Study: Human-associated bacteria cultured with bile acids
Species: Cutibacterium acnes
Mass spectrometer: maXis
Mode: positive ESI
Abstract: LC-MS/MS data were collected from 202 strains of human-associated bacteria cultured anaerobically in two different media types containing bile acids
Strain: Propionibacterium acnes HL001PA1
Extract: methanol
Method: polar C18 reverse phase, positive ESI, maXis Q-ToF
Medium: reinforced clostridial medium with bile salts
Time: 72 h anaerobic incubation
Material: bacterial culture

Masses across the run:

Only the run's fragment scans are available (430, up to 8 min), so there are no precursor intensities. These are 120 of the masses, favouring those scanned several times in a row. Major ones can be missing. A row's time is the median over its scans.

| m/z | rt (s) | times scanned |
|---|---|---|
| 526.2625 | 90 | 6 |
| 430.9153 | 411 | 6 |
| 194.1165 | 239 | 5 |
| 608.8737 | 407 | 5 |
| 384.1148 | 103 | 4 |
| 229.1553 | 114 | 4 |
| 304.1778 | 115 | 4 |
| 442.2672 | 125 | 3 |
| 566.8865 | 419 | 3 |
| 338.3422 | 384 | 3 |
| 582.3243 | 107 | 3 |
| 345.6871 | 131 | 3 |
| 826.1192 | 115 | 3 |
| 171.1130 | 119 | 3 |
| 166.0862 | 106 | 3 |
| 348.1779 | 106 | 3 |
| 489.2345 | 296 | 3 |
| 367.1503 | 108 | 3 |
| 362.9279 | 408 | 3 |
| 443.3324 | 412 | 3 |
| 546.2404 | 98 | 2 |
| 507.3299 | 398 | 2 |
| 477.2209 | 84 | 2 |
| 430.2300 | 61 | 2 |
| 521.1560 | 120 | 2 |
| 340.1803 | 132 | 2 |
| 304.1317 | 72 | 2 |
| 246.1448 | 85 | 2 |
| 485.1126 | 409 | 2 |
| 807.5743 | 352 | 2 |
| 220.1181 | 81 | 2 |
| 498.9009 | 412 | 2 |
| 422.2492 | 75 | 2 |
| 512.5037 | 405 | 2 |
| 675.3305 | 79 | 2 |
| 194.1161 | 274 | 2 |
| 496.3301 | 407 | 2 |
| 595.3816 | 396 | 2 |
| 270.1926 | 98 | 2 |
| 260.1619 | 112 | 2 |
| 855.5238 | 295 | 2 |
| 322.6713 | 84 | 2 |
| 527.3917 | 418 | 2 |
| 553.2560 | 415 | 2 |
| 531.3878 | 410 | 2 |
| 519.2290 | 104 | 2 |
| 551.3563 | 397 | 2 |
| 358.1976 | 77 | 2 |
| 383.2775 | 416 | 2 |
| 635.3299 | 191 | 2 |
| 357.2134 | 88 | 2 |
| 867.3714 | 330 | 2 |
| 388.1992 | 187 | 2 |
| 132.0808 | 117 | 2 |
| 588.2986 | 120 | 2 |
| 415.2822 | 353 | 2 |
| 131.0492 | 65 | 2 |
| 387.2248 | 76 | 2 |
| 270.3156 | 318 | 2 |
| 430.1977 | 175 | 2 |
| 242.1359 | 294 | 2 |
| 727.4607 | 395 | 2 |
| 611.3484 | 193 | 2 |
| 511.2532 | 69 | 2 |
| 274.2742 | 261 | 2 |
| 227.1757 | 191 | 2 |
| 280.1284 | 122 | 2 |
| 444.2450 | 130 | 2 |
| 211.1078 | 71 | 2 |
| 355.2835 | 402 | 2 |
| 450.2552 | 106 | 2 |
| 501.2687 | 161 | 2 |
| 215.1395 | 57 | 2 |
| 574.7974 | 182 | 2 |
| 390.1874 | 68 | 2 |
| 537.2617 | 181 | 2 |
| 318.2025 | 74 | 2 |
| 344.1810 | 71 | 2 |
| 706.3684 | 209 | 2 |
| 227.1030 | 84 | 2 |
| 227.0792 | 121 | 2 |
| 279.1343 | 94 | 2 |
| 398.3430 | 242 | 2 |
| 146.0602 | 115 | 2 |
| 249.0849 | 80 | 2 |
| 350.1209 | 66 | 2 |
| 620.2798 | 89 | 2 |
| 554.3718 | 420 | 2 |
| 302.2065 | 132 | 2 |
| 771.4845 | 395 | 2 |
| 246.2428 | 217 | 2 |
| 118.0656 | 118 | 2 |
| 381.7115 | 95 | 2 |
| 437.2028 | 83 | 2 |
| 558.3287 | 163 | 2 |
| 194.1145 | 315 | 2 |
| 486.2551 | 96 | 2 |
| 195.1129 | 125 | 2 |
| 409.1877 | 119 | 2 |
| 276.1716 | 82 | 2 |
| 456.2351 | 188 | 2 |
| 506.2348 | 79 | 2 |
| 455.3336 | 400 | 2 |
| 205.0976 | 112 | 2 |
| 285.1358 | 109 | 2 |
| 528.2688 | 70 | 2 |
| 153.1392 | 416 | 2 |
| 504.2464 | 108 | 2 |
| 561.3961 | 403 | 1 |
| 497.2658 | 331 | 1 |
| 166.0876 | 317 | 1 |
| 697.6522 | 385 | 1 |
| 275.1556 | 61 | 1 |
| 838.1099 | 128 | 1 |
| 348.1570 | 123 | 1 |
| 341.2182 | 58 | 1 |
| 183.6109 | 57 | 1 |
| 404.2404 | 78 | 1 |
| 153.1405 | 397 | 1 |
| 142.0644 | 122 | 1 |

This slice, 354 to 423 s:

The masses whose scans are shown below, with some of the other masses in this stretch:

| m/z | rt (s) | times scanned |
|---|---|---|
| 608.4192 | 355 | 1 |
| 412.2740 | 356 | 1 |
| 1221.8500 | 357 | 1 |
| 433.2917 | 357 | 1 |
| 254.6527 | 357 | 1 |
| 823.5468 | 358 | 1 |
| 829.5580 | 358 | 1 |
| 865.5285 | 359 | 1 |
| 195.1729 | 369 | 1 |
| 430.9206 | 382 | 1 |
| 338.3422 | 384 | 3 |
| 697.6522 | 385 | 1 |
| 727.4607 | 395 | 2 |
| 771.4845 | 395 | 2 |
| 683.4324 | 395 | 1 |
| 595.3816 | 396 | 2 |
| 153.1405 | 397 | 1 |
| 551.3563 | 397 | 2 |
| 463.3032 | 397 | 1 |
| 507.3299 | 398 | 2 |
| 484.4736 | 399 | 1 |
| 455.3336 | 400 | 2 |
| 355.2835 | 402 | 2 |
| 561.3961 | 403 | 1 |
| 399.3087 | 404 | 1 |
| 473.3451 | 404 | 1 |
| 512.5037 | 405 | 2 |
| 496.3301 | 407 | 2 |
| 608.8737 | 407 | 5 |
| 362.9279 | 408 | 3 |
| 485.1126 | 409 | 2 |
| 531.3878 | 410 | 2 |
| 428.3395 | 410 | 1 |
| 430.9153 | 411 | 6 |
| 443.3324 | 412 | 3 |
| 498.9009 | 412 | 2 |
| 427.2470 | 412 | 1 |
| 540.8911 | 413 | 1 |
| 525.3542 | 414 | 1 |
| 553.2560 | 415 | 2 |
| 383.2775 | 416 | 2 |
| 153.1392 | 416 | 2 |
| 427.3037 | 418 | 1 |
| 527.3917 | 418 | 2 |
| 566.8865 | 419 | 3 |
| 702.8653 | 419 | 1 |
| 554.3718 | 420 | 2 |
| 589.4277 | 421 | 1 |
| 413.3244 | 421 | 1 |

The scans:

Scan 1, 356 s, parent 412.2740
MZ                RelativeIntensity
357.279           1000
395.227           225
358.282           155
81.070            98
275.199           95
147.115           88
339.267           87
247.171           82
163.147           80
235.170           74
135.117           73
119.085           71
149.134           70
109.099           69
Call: Fragments with one fitting formula: 135.117 C10H15+, 119.085 C9H11+, 81.070 C6H9+. No formula scored well. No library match.

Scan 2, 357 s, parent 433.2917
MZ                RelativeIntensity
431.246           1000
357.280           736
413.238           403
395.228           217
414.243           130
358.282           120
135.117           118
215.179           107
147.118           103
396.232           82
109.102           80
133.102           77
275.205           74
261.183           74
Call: Composition C24H42NaO5+; not identified further. This ion alone may not settle the call. Some main peaks are unassigned, so the spectrum may be mixed.

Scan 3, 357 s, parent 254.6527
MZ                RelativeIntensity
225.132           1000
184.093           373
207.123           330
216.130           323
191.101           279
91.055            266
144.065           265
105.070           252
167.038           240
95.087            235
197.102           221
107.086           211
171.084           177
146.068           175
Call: No formula scored well. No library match.

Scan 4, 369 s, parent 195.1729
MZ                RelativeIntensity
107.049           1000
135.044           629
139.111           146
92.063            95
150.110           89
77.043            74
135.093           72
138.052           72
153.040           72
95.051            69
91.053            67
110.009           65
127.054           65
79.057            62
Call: Best ion formula, uncertain: C13H23O+.

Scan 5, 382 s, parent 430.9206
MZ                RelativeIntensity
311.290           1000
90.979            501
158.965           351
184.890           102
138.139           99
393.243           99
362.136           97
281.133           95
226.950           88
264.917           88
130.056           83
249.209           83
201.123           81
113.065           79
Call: Reads as inorganic or metal-containing ion. A better scan would help confirm this. Confidence 0.69.

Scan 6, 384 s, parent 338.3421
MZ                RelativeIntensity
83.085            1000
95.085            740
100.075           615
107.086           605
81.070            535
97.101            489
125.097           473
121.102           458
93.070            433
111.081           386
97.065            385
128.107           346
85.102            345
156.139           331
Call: Likely formula C22H43NO ([M+H]+, ion C22H44NO+). Confidence 0.95. Class: Fatty Acyls.
Assigned peaks:
- 156.139 = C9H18NO+
- 128.107 = C7H14NO+
- 121.102 = C9H13+
- 111.081 = C7H11O+
- 107.086 = C8H11+
- 100.075 = C5H10NO+
- 97.101 = C7H13+
- 97.065 = C6H9O+
- 95.085 = C7H11+
- 93.070 = C7H9+
- 83.085 = C6H11+
- 81.070 = C6H9+

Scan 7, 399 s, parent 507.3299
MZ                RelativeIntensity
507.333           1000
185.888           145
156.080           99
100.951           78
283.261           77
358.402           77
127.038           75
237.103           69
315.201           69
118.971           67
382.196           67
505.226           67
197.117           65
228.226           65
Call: Best ion formula, uncertain: C29H47O7+. A better scan would help confirm this.

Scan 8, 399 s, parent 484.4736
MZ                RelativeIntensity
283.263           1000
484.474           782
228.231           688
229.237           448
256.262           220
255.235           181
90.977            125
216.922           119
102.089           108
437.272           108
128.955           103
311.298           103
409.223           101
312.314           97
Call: Best ion formula, uncertain: C30H62NO3+. Confidence 0.76.
Assigned peaks:
- 484.474 = precursor
- 283.263 = C18H35O2+
- 256.262 = C16H34NO+
- 228.231 = C14H30NO+

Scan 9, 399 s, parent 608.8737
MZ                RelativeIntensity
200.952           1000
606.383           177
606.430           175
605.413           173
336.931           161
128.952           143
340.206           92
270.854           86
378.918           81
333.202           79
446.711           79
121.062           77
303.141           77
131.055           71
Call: Reads as inorganic or metal-containing ion. A better scan would help confirm this. Confidence 0.57.

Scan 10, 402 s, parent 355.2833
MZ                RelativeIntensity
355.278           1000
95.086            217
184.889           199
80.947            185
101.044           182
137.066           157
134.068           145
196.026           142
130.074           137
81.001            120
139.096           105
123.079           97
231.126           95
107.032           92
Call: Fragments with one fitting formula: 95.086 C7H11+. No formula scored well. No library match.

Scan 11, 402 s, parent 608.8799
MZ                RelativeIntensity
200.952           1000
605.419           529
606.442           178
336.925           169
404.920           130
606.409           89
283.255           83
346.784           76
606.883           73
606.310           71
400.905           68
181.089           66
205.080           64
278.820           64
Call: Reads as inorganic or metal-containing ion. A better scan would help confirm this. Confidence 0.54.

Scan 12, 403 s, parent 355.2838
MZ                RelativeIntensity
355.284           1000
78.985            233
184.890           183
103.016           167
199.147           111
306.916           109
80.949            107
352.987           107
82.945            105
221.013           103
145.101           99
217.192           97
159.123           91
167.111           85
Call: Best ion formula, uncertain: C21H39O4+. A better scan would help confirm this. Some main peaks are unassigned, so the spectrum may be mixed.

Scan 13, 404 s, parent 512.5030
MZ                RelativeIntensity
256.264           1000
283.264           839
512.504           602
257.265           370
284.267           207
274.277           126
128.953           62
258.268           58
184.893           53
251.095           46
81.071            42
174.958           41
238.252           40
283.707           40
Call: Composition C32H66NO3+; not identified further. A better scan would help confirm this. Confidence 0.91.
Assigned peaks:
- 512.504 = precursor
- 283.264 = C18H35O2+
- 256.264 = C16H34NO+

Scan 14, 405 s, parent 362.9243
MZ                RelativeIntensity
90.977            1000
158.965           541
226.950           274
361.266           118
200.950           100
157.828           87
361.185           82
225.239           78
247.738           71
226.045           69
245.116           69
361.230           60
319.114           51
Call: Reads as salt cluster ion. Confidence 0.80.

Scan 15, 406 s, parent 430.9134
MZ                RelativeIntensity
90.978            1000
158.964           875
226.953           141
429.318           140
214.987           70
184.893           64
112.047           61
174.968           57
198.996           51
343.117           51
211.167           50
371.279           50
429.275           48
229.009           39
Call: Reads as salt cluster ion. Confidence 0.84.

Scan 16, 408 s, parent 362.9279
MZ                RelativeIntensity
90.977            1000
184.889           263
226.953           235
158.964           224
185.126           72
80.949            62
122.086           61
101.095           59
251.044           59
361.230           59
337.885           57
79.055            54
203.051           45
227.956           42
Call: Reads as salt cluster ion. Confidence 0.80.

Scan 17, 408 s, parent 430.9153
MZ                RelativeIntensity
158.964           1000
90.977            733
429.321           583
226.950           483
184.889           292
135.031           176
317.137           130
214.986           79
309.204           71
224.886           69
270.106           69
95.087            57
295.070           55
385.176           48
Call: Reads as salt cluster ion. Confidence 0.80.

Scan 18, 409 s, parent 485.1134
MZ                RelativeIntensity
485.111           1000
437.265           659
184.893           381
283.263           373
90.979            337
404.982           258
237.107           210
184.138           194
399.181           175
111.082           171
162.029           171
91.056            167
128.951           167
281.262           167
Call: Best ion formula, uncertain: C23H21F3N2NaO3S+. This ion alone may not settle the call.

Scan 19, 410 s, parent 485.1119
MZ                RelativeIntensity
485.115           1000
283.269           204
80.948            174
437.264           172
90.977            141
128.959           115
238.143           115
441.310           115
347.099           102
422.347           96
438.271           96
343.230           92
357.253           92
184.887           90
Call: Best ion formula, uncertain: C23H21F3N2NaO3S+. This ion alone may not settle the call.

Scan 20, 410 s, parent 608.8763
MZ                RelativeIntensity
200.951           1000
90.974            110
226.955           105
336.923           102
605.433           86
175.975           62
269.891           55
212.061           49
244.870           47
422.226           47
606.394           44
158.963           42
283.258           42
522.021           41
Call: Reads as inorganic or metal-containing ion. Confidence 0.80.

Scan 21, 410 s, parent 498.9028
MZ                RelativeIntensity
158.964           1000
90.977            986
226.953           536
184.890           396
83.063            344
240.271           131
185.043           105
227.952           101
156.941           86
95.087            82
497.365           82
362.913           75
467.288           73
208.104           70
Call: Reads as salt cluster ion. Confidence 0.80.

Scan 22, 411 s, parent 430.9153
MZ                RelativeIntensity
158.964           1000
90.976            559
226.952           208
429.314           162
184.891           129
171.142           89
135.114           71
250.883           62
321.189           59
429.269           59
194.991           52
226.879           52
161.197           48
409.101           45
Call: Reads as salt cluster ion. Confidence 0.84.

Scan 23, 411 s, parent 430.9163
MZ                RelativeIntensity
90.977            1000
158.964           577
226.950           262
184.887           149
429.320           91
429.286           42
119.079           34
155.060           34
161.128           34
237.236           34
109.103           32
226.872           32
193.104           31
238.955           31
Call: Reads as salt cluster ion. Confidence 0.84.

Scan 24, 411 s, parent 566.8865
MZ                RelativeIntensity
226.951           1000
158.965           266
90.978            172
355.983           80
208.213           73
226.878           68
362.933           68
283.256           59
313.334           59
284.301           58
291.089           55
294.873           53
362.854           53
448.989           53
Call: Reads as salt cluster ion. A better scan would help confirm this. Confidence 0.78.

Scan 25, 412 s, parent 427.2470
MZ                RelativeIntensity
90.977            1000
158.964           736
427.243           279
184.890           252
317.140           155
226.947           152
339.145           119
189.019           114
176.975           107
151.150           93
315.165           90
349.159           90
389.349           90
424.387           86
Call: Best ion formula, uncertain: C24H36NaO5+. A better scan would help confirm this. Some main peaks are unassigned, so the spectrum may be mixed.

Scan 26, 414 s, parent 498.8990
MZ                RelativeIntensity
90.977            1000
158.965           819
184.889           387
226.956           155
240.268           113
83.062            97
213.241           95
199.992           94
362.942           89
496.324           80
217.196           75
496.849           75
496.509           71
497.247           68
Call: Reads as salt cluster ion. A better scan would help confirm this. Confidence 0.75.

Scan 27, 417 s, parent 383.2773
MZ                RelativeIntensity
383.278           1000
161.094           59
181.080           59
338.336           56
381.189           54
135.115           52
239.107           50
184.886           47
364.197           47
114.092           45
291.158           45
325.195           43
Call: Best ion formula, uncertain: C22H39O5+. A better scan would help confirm this.

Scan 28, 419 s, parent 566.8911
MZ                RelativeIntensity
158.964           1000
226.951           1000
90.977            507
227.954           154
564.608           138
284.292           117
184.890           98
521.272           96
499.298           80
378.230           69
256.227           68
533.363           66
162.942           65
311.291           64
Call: Reads as salt cluster ion. A better scan would help confirm this. Confidence 0.80.

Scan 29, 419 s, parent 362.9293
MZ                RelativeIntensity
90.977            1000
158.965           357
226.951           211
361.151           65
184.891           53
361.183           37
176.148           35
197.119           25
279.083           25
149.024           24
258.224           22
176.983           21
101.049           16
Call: Reads as salt cluster ion. Confidence 0.80.

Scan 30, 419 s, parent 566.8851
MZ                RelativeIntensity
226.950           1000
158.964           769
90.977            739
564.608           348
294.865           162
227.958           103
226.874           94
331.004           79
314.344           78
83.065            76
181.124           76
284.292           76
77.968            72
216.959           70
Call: Reads as salt cluster ion. A better scan would help confirm this. Confidence 0.73.

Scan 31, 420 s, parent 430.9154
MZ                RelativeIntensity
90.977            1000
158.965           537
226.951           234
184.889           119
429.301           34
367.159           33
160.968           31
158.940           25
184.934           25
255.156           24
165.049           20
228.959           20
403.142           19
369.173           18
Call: Reads as salt cluster ion. Confidence 0.80.

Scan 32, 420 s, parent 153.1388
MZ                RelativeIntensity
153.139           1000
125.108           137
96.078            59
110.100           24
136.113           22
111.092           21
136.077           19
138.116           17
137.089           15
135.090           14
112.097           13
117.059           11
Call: Composition C9H17N2+; not identified further. A better scan would help confirm this. Confidence 0.98.
Assigned peaks:
- 153.139 = precursor
- 136.113 = C9H14N+ (NH3 lost)
- 125.108 = C7H13N2+ (C2H4 lost)
- 111.092 = C6H11N2+ (C3H6 lost)

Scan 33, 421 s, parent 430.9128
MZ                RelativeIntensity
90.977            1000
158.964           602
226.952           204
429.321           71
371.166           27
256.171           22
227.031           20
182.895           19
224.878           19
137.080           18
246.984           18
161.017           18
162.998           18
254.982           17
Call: Reads as salt cluster ion. Confidence 0.84.

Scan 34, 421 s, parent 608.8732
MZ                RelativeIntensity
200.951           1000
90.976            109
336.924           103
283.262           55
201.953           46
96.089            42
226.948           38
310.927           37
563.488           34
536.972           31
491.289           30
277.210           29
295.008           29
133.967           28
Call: Reads as inorganic or metal-containing ion. Confidence 0.80.

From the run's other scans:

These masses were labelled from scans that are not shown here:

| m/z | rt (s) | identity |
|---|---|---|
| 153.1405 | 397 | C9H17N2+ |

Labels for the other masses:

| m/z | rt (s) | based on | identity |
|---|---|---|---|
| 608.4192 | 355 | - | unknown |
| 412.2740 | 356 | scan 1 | unknown |
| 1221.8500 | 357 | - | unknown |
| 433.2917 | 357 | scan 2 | probably C24H42NaO5+ (the spectrum may be mixed) |
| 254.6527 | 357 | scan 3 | unknown |
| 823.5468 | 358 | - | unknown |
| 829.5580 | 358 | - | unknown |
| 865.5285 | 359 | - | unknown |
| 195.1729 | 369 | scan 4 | tentatively C13H23O+ |
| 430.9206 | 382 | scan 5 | probably an inorganic or metal-containing ion |
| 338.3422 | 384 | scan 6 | probably C22H43NO [M+H]+ |
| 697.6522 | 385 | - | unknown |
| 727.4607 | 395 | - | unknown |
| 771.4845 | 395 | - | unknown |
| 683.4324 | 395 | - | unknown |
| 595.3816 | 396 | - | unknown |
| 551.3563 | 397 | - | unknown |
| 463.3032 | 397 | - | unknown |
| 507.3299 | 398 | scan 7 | tentatively C29H47O7+ |
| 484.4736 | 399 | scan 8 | tentatively C30H62NO3+ |
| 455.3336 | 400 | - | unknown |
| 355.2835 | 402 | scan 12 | tentatively C21H39O4+ (the spectrum may be mixed) |
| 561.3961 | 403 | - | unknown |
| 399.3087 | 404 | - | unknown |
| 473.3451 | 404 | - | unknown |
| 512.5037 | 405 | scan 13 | probably C32H66NO3+ |
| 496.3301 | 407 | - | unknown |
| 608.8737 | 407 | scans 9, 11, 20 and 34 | probably an inorganic or metal-containing ion |
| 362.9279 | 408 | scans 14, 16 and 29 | probably a salt cluster ion |
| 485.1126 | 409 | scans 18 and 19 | tentatively C23H21F3N2NaO3S+ |
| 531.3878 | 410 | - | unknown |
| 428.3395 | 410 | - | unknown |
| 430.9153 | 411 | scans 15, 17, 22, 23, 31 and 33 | probably a salt cluster ion |
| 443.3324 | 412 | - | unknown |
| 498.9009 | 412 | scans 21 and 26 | probably a salt cluster ion |
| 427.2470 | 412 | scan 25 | tentatively C24H36NaO5+ (the spectrum may be mixed) |
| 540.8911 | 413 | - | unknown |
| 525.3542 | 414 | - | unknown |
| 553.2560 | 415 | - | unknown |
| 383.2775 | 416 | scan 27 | tentatively C22H39O5+ |
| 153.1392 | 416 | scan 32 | probably C9H17N2+ |
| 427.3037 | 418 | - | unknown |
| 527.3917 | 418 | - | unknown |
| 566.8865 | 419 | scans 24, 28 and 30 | probably a salt cluster ion |
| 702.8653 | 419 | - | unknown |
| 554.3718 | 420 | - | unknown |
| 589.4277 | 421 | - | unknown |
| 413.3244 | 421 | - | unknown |